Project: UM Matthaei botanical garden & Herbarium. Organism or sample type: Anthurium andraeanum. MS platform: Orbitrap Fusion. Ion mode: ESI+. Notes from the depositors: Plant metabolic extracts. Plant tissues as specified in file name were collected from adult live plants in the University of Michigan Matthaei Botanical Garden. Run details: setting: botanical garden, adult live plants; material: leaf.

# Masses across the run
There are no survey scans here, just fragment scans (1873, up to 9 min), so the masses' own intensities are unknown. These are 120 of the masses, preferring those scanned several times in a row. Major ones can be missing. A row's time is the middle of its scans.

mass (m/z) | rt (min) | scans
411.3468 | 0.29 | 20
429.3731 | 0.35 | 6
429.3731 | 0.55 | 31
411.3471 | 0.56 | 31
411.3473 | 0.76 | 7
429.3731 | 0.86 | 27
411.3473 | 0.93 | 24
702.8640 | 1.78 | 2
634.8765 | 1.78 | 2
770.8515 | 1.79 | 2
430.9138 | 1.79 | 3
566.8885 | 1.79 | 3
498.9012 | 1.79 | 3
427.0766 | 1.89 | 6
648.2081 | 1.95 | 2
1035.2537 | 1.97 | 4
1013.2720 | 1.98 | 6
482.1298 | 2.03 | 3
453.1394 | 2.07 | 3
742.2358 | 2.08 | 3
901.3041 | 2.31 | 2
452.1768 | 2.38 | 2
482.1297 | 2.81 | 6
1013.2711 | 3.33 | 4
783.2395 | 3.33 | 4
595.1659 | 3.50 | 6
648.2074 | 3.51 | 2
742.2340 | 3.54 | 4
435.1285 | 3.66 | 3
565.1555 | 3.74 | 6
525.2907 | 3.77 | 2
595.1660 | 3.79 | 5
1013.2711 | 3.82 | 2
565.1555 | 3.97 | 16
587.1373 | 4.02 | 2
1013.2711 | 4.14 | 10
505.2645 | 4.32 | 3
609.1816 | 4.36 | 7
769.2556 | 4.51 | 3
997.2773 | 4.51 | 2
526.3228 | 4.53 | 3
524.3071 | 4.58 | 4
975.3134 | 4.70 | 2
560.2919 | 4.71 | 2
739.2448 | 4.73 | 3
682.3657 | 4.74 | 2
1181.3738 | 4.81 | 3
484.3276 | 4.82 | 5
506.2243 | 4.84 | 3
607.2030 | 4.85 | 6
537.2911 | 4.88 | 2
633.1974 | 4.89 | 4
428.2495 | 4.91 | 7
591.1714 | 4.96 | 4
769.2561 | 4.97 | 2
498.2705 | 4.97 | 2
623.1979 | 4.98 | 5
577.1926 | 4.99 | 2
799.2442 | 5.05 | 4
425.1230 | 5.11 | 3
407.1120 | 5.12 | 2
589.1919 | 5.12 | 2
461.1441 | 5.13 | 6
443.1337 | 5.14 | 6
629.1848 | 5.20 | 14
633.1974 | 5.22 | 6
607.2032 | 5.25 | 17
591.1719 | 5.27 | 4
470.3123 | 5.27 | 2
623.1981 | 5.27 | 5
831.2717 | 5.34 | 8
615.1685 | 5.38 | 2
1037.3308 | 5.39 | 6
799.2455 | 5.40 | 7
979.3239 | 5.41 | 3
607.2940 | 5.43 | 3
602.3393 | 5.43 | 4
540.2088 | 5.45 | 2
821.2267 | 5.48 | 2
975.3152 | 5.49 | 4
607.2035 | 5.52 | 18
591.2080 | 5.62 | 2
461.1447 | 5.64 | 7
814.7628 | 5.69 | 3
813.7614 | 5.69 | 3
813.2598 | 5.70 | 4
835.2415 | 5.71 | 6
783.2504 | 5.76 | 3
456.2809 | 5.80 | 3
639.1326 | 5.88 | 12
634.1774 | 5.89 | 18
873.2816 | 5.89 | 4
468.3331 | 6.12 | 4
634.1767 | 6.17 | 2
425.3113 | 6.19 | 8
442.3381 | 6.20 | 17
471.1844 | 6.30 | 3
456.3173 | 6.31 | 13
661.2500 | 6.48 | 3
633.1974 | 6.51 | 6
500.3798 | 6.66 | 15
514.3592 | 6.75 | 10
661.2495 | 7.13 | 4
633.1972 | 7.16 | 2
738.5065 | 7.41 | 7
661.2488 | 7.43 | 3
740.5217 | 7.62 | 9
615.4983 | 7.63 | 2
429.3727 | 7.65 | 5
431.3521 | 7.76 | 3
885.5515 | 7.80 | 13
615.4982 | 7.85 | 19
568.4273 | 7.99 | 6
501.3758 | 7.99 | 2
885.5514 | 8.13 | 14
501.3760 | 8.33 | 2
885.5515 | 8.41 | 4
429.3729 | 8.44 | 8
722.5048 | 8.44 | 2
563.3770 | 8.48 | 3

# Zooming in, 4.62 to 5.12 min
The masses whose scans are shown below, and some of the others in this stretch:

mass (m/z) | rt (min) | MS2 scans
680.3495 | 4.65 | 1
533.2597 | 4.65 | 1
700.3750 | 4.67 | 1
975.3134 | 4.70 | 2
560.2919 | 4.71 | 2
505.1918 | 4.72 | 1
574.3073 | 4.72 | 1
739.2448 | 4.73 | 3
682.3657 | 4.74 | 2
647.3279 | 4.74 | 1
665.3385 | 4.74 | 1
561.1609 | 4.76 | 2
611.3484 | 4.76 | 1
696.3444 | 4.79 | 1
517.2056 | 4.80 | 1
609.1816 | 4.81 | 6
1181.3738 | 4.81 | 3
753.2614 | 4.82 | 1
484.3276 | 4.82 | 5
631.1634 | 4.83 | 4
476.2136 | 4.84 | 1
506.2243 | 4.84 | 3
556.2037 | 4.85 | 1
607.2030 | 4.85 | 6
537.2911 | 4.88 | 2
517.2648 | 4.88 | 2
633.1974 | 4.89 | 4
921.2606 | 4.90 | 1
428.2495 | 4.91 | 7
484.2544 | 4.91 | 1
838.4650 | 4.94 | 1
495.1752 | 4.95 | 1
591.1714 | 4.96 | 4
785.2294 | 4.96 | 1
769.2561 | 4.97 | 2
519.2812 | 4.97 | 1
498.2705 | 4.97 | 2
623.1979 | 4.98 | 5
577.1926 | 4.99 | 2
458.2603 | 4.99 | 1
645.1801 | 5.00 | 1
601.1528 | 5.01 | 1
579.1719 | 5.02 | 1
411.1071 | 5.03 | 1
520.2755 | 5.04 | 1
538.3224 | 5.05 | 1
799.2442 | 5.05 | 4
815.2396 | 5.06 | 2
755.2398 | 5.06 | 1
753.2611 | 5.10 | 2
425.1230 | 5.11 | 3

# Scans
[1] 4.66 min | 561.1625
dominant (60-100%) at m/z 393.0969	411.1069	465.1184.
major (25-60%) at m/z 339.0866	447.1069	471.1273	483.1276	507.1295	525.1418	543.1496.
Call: Ion formula probably C27H29O13+. Likely class: Flavonoids.
Annotated peaks:
339.0866 = C19H15O6+
393.0969 = C22H17O7+ (C5H12O6 lost)
411.1069 = C22H19O8+ (C5H10O5 lost)
447.1069 = C25H19O8+
465.1184 = C25H21O9+
471.1273 = C24H23O10+ (C3H6O3 lost)
483.1276 = C25H23O10+ (C2H6O3 lost)
507.1295 = C27H23O10+ (3 H2O lost)
543.1496 = C27H27O12+ (H2O lost)

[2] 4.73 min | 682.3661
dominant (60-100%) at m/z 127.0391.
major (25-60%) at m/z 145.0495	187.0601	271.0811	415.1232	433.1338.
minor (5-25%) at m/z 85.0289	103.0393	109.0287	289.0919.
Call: C31H56NO15+; most likely C31H52O15 as [M+NH4]+. No structure assigned.
Annotated peaks:
85.0289 = C4H5O2+
103.0393 = C4H7O3+
109.0287 = C6H5O2+
127.0391 = C6H7O3+
145.0495 = C6H9O4+
187.0601 = C8H11O5+
271.0811 = C12H15O7+
289.0919 = C12H17O8+

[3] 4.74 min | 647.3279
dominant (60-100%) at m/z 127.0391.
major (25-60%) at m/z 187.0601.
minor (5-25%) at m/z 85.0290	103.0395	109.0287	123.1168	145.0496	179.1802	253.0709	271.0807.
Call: Appears at about the same time as scan 2, and together they fit one molecule, C31H52O15, as [M+NH4]+ there and [M+H-H2O]+ here. So this ion is probably C31H51O14+.
Annotated peaks:
85.0290 = C4H5O2+
103.0395 = C4H7O3+
109.0287 = C6H5O2+
123.1168 = C9H15+
127.0391 = C6H7O3+
145.0496 = C6H9O4+
179.1802 = C13H23+
187.0601 = C8H11O5+
253.0709 = C12H13O6+
271.0807 = C12H15O7+

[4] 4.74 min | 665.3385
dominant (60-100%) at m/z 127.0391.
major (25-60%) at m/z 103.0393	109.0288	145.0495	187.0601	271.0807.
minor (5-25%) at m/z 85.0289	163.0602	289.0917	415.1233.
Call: Comes out with scan 2, and together they fit one molecule, C31H52O15, as [M+NH4]+ there and [M+H]+ here. So this ion is probably C31H53O15+.
Annotated peaks:
85.0289 = C4H5O2+
103.0393 = C4H7O3+
109.0288 = C6H5O2+
127.0391 = C6H7O3+
145.0495 = C6H9O4+
163.0602 = C6H11O5+
187.0601 = C8H11O5+
271.0807 = C12H15O7+
289.0917 = C12H17O8+

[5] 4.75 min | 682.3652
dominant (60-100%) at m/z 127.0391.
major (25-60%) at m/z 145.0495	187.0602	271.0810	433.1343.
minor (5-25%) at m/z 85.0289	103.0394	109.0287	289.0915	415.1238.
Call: C31H56NO15+; most likely C31H52O15 as [M+NH4]+. No structure assigned. Likely class: Saccharolipids.
Annotated peaks:
85.0289 = C4H5O2+
103.0394 = C4H7O3+
109.0287 = C6H5O2+
127.0391 = C6H7O3+
145.0495 = C6H9O4+
187.0602 = C8H11O5+
271.0810 = C12H15O7+
289.0915 = C12H17O8+

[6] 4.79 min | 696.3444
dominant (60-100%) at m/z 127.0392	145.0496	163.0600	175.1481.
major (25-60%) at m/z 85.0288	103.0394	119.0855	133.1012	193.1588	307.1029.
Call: C31H54NO16+; most likely C31H50O16 as [M+NH4]+. No structure assigned.
Annotated peaks:
85.0288 = C4H5O2+
103.0394 = C4H7O3+
119.0855 = C9H11+
127.0392 = C6H7O3+
133.1012 = C10H13+
145.0496 = C6H9O4+
163.0600 = C6H11O5+
175.1481 = C13H19+
193.1588 = C13H21O+
307.1029 = C12H19O9+

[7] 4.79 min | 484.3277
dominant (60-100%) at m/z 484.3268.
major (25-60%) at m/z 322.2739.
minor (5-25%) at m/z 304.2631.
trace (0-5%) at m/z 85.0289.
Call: C26H46NO7+; most likely C26H45NO7 as [M+H]+. No structure assigned.
Annotated peaks:
304.2631 = C20H34NO+ (C6H12O6 lost)
322.2739 = C20H36NO2+ (C6H10O5 lost)
484.3268 = C26H46NO7+ precursor

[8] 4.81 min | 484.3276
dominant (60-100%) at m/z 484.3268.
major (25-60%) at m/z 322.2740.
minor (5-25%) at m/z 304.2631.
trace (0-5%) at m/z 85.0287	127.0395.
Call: C26H46NO7+; most likely C26H45NO7 as [M+H]+. No structure assigned.
Annotated peaks:
304.2631 = C20H34NO+ (C6H12O6 lost)
322.2740 = C20H36NO2+ (C6H10O5 lost)
484.3268 = C26H46NO7+ precursor

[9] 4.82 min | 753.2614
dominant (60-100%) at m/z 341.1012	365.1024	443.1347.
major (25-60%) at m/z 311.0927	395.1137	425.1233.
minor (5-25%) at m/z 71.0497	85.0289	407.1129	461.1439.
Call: C35H45O18+; most likely C35H44O18 as [M+H]+. No structure assigned.
Annotated peaks:
71.0497 = C4H7O+
85.0289 = C4H5O2+
311.0927 = C18H15O5+
341.1012 = C19H17O6+
365.1024 = C21H17O6+
395.1137 = C22H19O7+
407.1129 = C23H19O7+
425.1233 = C23H21O8+
443.1347 = C23H23O9+
461.1439 = C23H25O10+

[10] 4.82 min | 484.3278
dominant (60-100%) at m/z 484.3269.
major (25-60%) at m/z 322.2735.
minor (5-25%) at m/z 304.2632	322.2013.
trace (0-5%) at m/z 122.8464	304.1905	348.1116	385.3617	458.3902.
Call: C26H46NO7+; most likely C26H45NO7 as [M+H]+. No structure assigned.
Annotated peaks:
304.2632 = C20H34NO+ (C6H12O6 lost)
322.2013 = C18H28NO4+ (C8H18O3 lost)
322.2735 = C20H36NO2+ (C6H10O5 lost)
484.3269 = C26H46NO7+ precursor

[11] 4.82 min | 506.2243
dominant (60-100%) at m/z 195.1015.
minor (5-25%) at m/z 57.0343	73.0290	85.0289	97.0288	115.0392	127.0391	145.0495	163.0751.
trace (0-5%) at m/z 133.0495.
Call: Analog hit: Gaultherin | COC(=O)c1ccccc1OC1OC(COC2OCC(O)C(O)C2O)C(O)C(O)C1O | [M+NH4]+ | delta +42.0470 | +C3H6. So [M+NH4]+ of C22H32O12. The link is tentative.
Annotated peaks:
57.0343 = C3H5O+
73.0290 = C3H5O2+
85.0289 = C4H5O2+
97.0288 = C5H5O2+
115.0392 = C5H7O3+
127.0391 = C6H7O3+
133.0495 = C5H9O4+
145.0495 = C6H9O4+
163.0751 = C10H11O2+
195.1015 = C11H15O3+

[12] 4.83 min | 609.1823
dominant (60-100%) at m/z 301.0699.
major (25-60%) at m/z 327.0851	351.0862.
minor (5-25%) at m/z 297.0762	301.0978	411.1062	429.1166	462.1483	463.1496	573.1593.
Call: C28H33O15+; most likely C28H32O15 as [M+H]+. No structure assigned.
Annotated peaks:
297.0762 = C17H13O5+
301.0699 = C16H13O6+
351.0862 = C20H15O6+
411.1062 = C22H19O8+ (C6H14O7 lost)
429.1166 = C22H21O9+ (C6H12O6 lost)
573.1593 = C28H29O13+ (2 H2O lost)

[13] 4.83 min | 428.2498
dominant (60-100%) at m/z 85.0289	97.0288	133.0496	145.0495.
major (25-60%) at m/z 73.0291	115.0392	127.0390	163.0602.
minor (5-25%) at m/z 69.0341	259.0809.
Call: C18H38NO10+; most likely C18H34O10 as [M+NH4]+. No structure assigned. Likely class: Fatty Acyls.
Annotated peaks:
69.0341 = C4H5O+
73.0291 = C3H5O2+
85.0289 = C4H5O2+
97.0288 = C5H5O2+
115.0392 = C5H7O3+
127.0390 = C6H7O3+
133.0496 = C5H9O4+
145.0495 = C6H9O4+
163.0602 = C6H11O5+

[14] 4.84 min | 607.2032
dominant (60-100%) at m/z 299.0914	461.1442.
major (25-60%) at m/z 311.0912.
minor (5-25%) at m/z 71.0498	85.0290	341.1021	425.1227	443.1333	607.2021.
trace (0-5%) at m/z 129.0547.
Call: [M+H]+ of C29H34O14; probably embinin, COc1ccc(-c2cc(=O)c3c(O)c(C4OC(CO)C(O)C(O)C4OC4OC(C)C(O)C(O)C4O)c(OC)cc3o2)cc1 or a near isomer.
Annotated peaks:
71.0498 = C4H7O+
85.0290 = C4H5O2+
299.0914 = C17H15O5+
311.0912 = C18H15O5+
341.1021 = C19H17O6+
425.1227 = C23H21O8+ (C6H14O6 lost)
443.1333 = C23H23O9+ (C6H12O5 lost)
461.1442 = C23H25O10+ (C6H10O4 lost)
607.2021 = C29H35O14+ precursor

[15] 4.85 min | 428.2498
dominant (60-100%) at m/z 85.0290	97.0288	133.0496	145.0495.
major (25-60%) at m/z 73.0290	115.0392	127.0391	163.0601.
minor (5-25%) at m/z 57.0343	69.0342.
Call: C18H38NO10+; most likely C18H34O10 as [M+NH4]+. No structure assigned.
Annotated peaks:
57.0343 = C3H5O+
69.0342 = C4H5O+
73.0290 = C3H5O2+
85.0290 = C4H5O2+
97.0288 = C5H5O2+
115.0392 = C5H7O3+
127.0391 = C6H7O3+
133.0496 = C5H9O4+
145.0495 = C6H9O4+
163.0601 = C6H11O5+

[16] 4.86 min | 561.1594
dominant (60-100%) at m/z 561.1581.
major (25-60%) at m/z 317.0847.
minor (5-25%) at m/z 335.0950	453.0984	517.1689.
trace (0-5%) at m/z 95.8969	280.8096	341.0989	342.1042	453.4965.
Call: C25H30NaO13+; most likely C25H30O13 as [M+Na]+. No structure assigned.
Annotated peaks:
317.0847 = C11H18NaO9+
335.0950 = C11H20NaO10+
341.0989 = C17H18NaO6+
517.1689 = C24H30NaO11+ (CO2 lost)
561.1581 = C25H30NaO13+ precursor
Chance of each structure for C25H30O13 [M+Na]+:
O=C(OCc1ccccc1)c1c(O)cccc1OC1OC(COC2OCC(O)C(O)C2O)C(O)C(O)C1O (in silico) 15%
O=C(OCc1ccccc1)c1c(O)cccc1OC1OC(COC2OCC(O)(CO)C2O)C(O)C(O)C1O 8%
none of these 77%

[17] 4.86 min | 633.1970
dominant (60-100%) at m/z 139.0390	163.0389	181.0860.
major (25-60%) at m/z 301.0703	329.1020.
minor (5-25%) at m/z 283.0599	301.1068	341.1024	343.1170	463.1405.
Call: C34H33O12+; most likely C34H32O12 as [M+H]+. No structure assigned.
Annotated peaks:
139.0390 = C7H7O3+
163.0389 = C9H7O3+
181.0860 = C10H13O3+
283.0599 = C16H11O5+
301.0703 = C16H13O6+
301.1068 = C17H17O5+
329.1020 = C18H17O6+
341.1024 = C19H17O6+
343.1170 = C19H19O6+
463.1405 = C26H23O8+ (C8H10O4 lost)

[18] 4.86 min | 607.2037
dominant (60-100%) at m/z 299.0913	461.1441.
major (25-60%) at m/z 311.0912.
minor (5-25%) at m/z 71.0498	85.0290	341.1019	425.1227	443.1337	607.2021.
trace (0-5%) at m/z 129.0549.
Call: [M+H]+ of C29H34O14; probably embinin, COc1ccc(-c2cc(=O)c3c(O)c(C4OC(CO)C(O)C(O)C4OC4OC(C)C(O)C(O)C4O)c(OC)cc3o2)cc1 or a near isomer.
Annotated peaks:
71.0498 = C4H7O+
85.0290 = C4H5O2+
129.0549 = C6H9O3+
299.0913 = C17H15O5+
311.0912 = C18H15O5+
341.1019 = C19H17O6+
425.1227 = C23H21O8+ (C6H14O6 lost)
443.1337 = C23H23O9+ (C6H12O5 lost)
461.1441 = C23H25O10+ (C6H10O4 lost)
607.2021 = C29H35O14+ precursor

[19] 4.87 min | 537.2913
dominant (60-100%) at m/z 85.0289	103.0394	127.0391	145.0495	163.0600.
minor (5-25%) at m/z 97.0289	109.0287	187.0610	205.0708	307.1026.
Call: C25H45O12+; most likely C25H44O12 as [M+H]+. No structure assigned.
Annotated peaks:
85.0289 = C4H5O2+
97.0289 = C5H5O2+
103.0394 = C4H7O3+
109.0287 = C6H5O2+
127.0391 = C6H7O3+
145.0495 = C6H9O4+
163.0600 = C6H11O5+
187.0610 = C8H11O5+
205.0708 = C8H13O6+
307.1026 = C12H19O9+

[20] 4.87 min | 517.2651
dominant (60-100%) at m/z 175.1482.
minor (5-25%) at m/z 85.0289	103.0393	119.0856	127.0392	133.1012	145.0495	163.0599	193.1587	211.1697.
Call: The ion is C25H41O11+.
Annotated peaks:
85.0289 = C4H5O2+
103.0393 = C4H7O3+
119.0856 = C9H11+
127.0392 = C6H7O3+
133.1012 = C10H13+
145.0495 = C6H9O4+
163.0599 = C6H11O5+
175.1482 = C13H19+
193.1587 = C13H21O+
211.1697 = C13H23O2+

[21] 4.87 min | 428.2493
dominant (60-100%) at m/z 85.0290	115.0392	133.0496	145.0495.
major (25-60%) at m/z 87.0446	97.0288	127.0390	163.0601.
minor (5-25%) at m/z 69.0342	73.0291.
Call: C18H38NO10+; most likely C18H34O10 as [M+NH4]+. No structure assigned. Likely class: Fatty Acyls.
Annotated peaks:
69.0342 = C4H5O+
73.0291 = C3H5O2+
85.0290 = C4H5O2+
87.0446 = C4H7O2+
97.0288 = C5H5O2+
115.0392 = C5H7O3+
127.0390 = C6H7O3+
133.0496 = C5H9O4+
145.0495 = C6H9O4+
163.0601 = C6H11O5+

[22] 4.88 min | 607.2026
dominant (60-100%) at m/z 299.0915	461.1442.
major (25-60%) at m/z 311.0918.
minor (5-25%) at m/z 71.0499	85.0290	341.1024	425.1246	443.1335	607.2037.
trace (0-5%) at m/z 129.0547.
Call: [M+H]+ of C29H34O14; probably embinin, COc1ccc(-c2cc(=O)c3c(O)c(C4OC(CO)C(O)C(O)C4OC4OC(C)C(O)C(O)C4O)c(OC)cc3o2)cc1 or a near isomer.
Annotated peaks:
71.0499 = C4H7O+
85.0290 = C4H5O2+
129.0547 = C6H9O3+
299.0915 = C17H15O5+
311.0918 = C18H15O5+
341.1024 = C19H17O6+
425.1246 = C23H21O8+ (C6H14O6 lost)
443.1335 = C23H23O9+ (C6H12O5 lost)
461.1442 = C23H25O10+ (C6H10O4 lost)
607.2037 = C29H35O14+ precursor

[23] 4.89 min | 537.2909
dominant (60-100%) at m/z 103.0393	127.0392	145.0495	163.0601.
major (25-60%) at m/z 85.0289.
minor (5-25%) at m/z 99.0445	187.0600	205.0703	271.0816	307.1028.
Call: C25H45O12+; most likely C25H44O12 as [M+H]+. No structure assigned.
Annotated peaks:
85.0289 = C4H5O2+
99.0445 = C5H7O2+
103.0393 = C4H7O3+
127.0392 = C6H7O3+
145.0495 = C6H9O4+
163.0601 = C6H11O5+
187.0600 = C8H11O5+
205.0703 = C8H13O6+
271.0816 = C12H15O7+
307.1028 = C12H19O9+

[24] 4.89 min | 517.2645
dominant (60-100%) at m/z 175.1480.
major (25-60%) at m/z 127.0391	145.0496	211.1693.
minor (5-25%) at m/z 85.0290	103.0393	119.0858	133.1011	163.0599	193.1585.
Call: The ion is C25H41O11+.
Annotated peaks:
85.0290 = C4H5O2+
103.0393 = C4H7O3+
119.0858 = C9H11+
127.0391 = C6H7O3+
133.1011 = C10H13+
145.0496 = C6H9O4+
163.0599 = C6H11O5+
175.1480 = C13H19+
193.1585 = C13H21O+
211.1693 = C13H23O2+

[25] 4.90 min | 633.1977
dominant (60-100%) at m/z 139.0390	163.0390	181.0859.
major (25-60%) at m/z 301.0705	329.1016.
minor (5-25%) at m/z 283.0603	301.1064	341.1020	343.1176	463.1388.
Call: C34H33O12+; most likely C34H32O12 as [M+H]+. No structure assigned.
Annotated peaks:
139.0390 = C7H7O3+
163.0390 = C9H7O3+
181.0859 = C10H13O3+
283.0603 = C16H11O5+
301.0705 = C16H13O6+
301.1064 = C17H17O5+
329.1016 = C18H17O6+
341.1020 = C19H17O6+
343.1176 = C19H19O6+
463.1388 = C26H23O8+ (C8H10O4 lost)

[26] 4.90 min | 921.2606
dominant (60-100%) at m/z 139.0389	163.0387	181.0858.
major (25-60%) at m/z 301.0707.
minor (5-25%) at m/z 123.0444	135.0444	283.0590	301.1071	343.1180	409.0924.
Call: Low-mass fragments fit 139.0389 C7H7O3+, 123.0444 C7H7O2+.

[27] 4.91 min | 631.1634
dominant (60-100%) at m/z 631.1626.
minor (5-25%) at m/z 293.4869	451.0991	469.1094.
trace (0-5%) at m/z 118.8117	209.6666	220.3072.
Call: Comes out with scan 12, and together they fit one molecule, C28H32O15, as [M+H]+ there and [M+Na]+ here. Tentatively Spinosin, COc1cc2oc(-c3ccc(O)cc3)cc(=O)c2c(O)c1C1OC(CO)C(O)C(O)C1OC1OC(CO)C(O)C(O)C1O or a related isomer (C28H32O15, [M+Na]+). This scan alone may not settle the call.
Annotated peaks:
451.0991 = C22H20NaO9+ (C6H12O6 lost)
469.1094 = C22H22NaO10+ (C6H10O5 lost)
631.1626 = C28H32NaO15+ precursor
Chance of each structure for C28H32O15 [M+Na]+:
Spinosin, COc1cc2oc(-c3ccc(O)cc3)cc(=O)c2c(O)c1C1OC(CO)C(O)C(O)C1OC1OC(CO)C(O)C(O)C1O 35%
COc1cc2oc(-c3ccc(O)cc3)cc(=O)c2c(OC2OC(CO)C(O)C(O)C2O)c1C1OC(CO)C(O)C(O)C1O 4%
none of these 61%

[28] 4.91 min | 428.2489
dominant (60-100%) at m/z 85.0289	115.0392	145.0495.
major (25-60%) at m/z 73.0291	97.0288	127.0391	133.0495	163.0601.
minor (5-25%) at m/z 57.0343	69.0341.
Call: C18H38NO10+; most likely C18H34O10 as [M+NH4]+. No structure assigned.
Annotated peaks:
57.0343 = C3H5O+
69.0341 = C4H5O+
73.0291 = C3H5O2+
85.0289 = C4H5O2+
97.0288 = C5H5O2+
115.0392 = C5H7O3+
127.0391 = C6H7O3+
133.0495 = C5H9O4+
145.0495 = C6H9O4+
163.0601 = C6H11O5+

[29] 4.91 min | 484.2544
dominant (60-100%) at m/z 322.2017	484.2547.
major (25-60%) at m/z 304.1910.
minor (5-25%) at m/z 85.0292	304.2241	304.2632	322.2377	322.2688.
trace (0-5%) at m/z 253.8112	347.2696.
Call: C24H38NO9+; most likely C24H37NO9 as [M+H]+. No structure assigned.
Annotated peaks:
85.0292 = C4H5O2+
304.1910 = C18H26NO3+ (C6H12O6 lost)
304.2632 = C20H34NO+ (C4H4O8 lost)
322.2017 = C18H28NO4+ (C6H10O5 lost)
322.2377 = C19H32NO3+ (C5H6O6 lost)
484.2547 = C24H38NO9+ precursor

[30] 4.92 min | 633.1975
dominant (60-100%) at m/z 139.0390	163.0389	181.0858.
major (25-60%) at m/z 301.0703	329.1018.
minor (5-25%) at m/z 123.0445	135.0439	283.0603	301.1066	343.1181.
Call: C34H33O12+; most likely C34H32O12 as [M+H]+. No structure assigned.
Annotated peaks:
123.0445 = C7H7O2+
135.0439 = C8H7O2+
139.0390 = C7H7O3+
163.0389 = C9H7O3+
181.0858 = C10H13O3+
283.0603 = C16H11O5+
301.0703 = C16H13O6+
301.1066 = C17H17O5+
329.1018 = C18H17O6+
343.1181 = C19H19O6+

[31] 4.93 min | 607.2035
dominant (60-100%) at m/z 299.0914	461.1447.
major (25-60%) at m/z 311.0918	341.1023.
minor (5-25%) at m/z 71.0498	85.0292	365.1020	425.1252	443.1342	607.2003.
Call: [M+H]+ of C29H34O14; probably embinin, COc1ccc(-c2cc(=O)c3c(O)c(C4OC(CO)C(O)C(O)C4OC4OC(C)C(O)C(O)C4O)c(OC)cc3o2)cc1 or a near isomer.
Annotated peaks:
71.0498 = C4H7O+
85.0292 = C4H5O2+
299.0914 = C17H15O5+
311.0918 = C18H15O5+
341.1023 = C19H17O6+
365.1020 = C21H17O6+
425.1252 = C23H21O8+ (C6H14O6 lost)
443.1342 = C23H23O9+ (C6H12O5 lost)
461.1447 = C23H25O10+ (C6H10O4 lost)
607.2003 = C29H35O14+ precursor

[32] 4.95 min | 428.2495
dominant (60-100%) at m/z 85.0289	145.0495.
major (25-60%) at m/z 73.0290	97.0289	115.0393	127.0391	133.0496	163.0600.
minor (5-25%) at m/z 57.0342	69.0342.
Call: C18H38NO10+; most likely C18H34O10 as [M+NH4]+. No structure assigned.
Annotated peaks:
57.0342 = C3H5O+
69.0342 = C4H5O+
73.0290 = C3H5O2+
85.0289 = C4H5O2+
97.0289 = C5H5O2+
115.0393 = C5H7O3+
127.0391 = C6H7O3+
133.0496 = C5H9O4+
145.0495 = C6H9O4+
163.0600 = C6H11O5+

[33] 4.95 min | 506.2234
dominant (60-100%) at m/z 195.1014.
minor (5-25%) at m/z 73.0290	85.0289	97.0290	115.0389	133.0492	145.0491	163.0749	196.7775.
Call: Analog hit: Gaultherin | COC(=O)c1ccccc1OC1OC(COC2OCC(O)C(O)C2O)C(O)C(O)C1O | [M+NH4]+ | delta +42.0470 | +C3H6. Formula C22H32O12, [M+NH4]+. The scaffold is a hypothesis.
Annotated peaks:
73.0290 = C3H5O2+
85.0289 = C4H5O2+
97.0290 = C5H5O2+
115.0389 = C5H7O3+
133.0492 = C5H9O4+
145.0491 = C6H9O4+
163.0749 = C10H11O2+
195.1014 = C11H15O3+

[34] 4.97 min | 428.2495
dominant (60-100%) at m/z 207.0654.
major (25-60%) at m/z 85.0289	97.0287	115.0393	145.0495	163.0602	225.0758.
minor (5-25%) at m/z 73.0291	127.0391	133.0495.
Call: C18H38NO10+; most likely C18H34O10 as [M+NH4]+. No structure assigned.
Annotated peaks:
73.0291 = C3H5O2+
85.0289 = C4H5O2+
97.0287 = C5H5O2+
115.0393 = C5H7O3+
127.0391 = C6H7O3+
133.0495 = C5H9O4+
145.0495 = C6H9O4+
163.0602 = C6H11O5+
207.0654 = C11H11O4+
225.0758 = C11H13O5+
Chance of each structure for C18H34O10 [M+NH4]+:
CCCCCCCOC1OC(COC2OCC(O)C(O)C2O)C(O)C(O)C1O (in silico) 18%
CCCCCC(C)OC1OC(COC2OCC(O)C(O)C2O)C(O)C(O)C1O 8%
none of these 74%

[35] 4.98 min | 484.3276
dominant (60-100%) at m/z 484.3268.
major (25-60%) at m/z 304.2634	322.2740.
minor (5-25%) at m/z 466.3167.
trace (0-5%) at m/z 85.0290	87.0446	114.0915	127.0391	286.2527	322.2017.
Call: C26H46NO7+; most likely C26H45NO7 as [M+H]+. No structure assigned.
Annotated peaks:
85.0290 = C4H5O2+
286.2527 = C20H32N+ (C6H14O7 lost)
304.2634 = C20H34NO+ (C6H12O6 lost)
322.2017 = C18H28NO4+ (C8H18O3 lost)
322.2740 = C20H36NO2+ (C6H10O5 lost)
466.3167 = C26H44NO6+ (H2O lost)
484.3268 = C26H46NO7+ precursor

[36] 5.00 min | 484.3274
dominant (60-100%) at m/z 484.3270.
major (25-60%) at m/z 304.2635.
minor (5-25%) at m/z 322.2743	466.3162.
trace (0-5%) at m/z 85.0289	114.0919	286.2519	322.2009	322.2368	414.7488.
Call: C26H46NO7+; most likely C26H45NO7 as [M+H]+. No structure assigned.
Annotated peaks:
85.0289 = C4H5O2+
114.0919 = C6H12NO+
304.2635 = C20H34NO+ (C6H12O6 lost)
322.2009 = C18H28NO4+ (C8H18O3 lost)
322.2368 = C19H32NO3+ (C7H14O4 lost)
322.2743 = C20H36NO2+ (C6H10O5 lost)
466.3162 = C26H44NO6+ (H2O lost)
484.3270 = C26H46NO7+ precursor

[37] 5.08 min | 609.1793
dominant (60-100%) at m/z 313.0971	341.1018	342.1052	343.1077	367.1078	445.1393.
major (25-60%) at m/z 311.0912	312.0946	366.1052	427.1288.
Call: Comes out with scan 27, and the two masses fit one molecule, C28H32O15, as [M+Na]+ there and [M+H]+ here. That would make the ion C28H33O15+.

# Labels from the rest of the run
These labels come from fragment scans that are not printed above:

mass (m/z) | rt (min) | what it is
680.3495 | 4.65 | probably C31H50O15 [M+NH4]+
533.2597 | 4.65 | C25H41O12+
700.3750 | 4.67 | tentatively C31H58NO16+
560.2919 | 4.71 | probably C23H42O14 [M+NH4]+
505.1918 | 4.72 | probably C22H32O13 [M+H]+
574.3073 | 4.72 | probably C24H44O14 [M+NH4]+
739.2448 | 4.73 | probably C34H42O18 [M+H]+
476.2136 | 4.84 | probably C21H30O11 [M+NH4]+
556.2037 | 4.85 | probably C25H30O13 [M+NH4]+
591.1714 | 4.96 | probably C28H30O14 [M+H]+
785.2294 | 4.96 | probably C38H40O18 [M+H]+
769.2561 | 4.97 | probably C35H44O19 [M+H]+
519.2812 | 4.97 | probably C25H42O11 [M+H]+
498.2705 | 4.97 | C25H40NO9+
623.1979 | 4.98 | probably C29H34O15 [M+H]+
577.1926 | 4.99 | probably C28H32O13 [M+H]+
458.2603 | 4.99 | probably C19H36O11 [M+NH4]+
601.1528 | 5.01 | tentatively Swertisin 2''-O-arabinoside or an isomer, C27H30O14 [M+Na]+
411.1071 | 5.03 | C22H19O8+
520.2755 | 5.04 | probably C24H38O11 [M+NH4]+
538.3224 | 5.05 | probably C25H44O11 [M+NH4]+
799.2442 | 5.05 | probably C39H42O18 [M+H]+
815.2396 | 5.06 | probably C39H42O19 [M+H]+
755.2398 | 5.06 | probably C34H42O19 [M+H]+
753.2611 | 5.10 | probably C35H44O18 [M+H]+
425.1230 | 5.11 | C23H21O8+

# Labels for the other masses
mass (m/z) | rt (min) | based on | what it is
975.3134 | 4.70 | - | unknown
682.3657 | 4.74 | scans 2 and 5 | probably C31H52O15 [M+NH4]+
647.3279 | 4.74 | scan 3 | tentatively C31H51O14+
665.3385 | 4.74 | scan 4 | tentatively C31H53O15+
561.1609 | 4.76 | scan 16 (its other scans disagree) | probably C25H30O13 [M+Na]+
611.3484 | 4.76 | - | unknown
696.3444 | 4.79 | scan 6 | probably C31H50O16 [M+NH4]+
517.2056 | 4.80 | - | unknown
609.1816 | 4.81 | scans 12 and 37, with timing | probably [M+H]+ of the molecule that gives 631.1634 (tentatively Spinosin or an isomer)
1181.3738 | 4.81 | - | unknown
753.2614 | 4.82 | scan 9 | probably C35H44O18 [M+H]+
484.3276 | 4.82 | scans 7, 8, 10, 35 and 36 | probably C26H45NO7 [M+H]+
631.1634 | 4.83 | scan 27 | tentatively Spinosin or an isomer, C28H32O15 [M+Na]+
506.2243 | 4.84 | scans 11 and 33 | probably C22H32O12 [M+NH4]+
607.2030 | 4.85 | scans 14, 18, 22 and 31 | likely embinin or an isomer, C29H34O14 [M+H]+
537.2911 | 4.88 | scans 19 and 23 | probably C25H44O12 [M+H]+
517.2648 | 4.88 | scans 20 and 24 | C25H41O11+
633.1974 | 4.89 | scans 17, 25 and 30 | probably C34H32O12 [M+H]+
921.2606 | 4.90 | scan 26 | unknown
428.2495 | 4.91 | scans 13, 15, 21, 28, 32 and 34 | probably C18H34O10 [M+NH4]+
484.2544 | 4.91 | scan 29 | probably C24H37NO9 [M+H]+
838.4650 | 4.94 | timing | probably [2M+NH4]+ of the molecule that gives 428.2495 (C18H34O10)
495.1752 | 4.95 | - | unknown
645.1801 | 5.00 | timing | probably [M+Na]+ of the molecule that gives 623.1979 (C29H34O15)
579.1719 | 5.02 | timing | probably [M+H]+ of the molecule that gives 601.1528 (tentatively Swertisin 2''-O-arabinoside or an isomer)

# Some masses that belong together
- At 4.83 min, 2 masses probably come from one molecule, tentatively Spinosin or an isomer (C28H32O15): 631.1634 [M+Na]+ and 609.1816 [M+H]+.
- At 4.91 min, 2 masses probably come from one molecule, C18H34O10: 428.2495 [M+NH4]+ and 838.4650 [2M+NH4]+.
- At 4.98 min, 2 masses probably come from one molecule, C29H34O15: 623.1979 [M+H]+ and 645.1801 [M+Na]+.
- At 5.01 min, 2 masses probably come from one molecule, tentatively Swertisin 2''-O-arabinoside or an isomer (C27H30O14): 601.1528 [M+Na]+ and 579.1719 [M+H]+.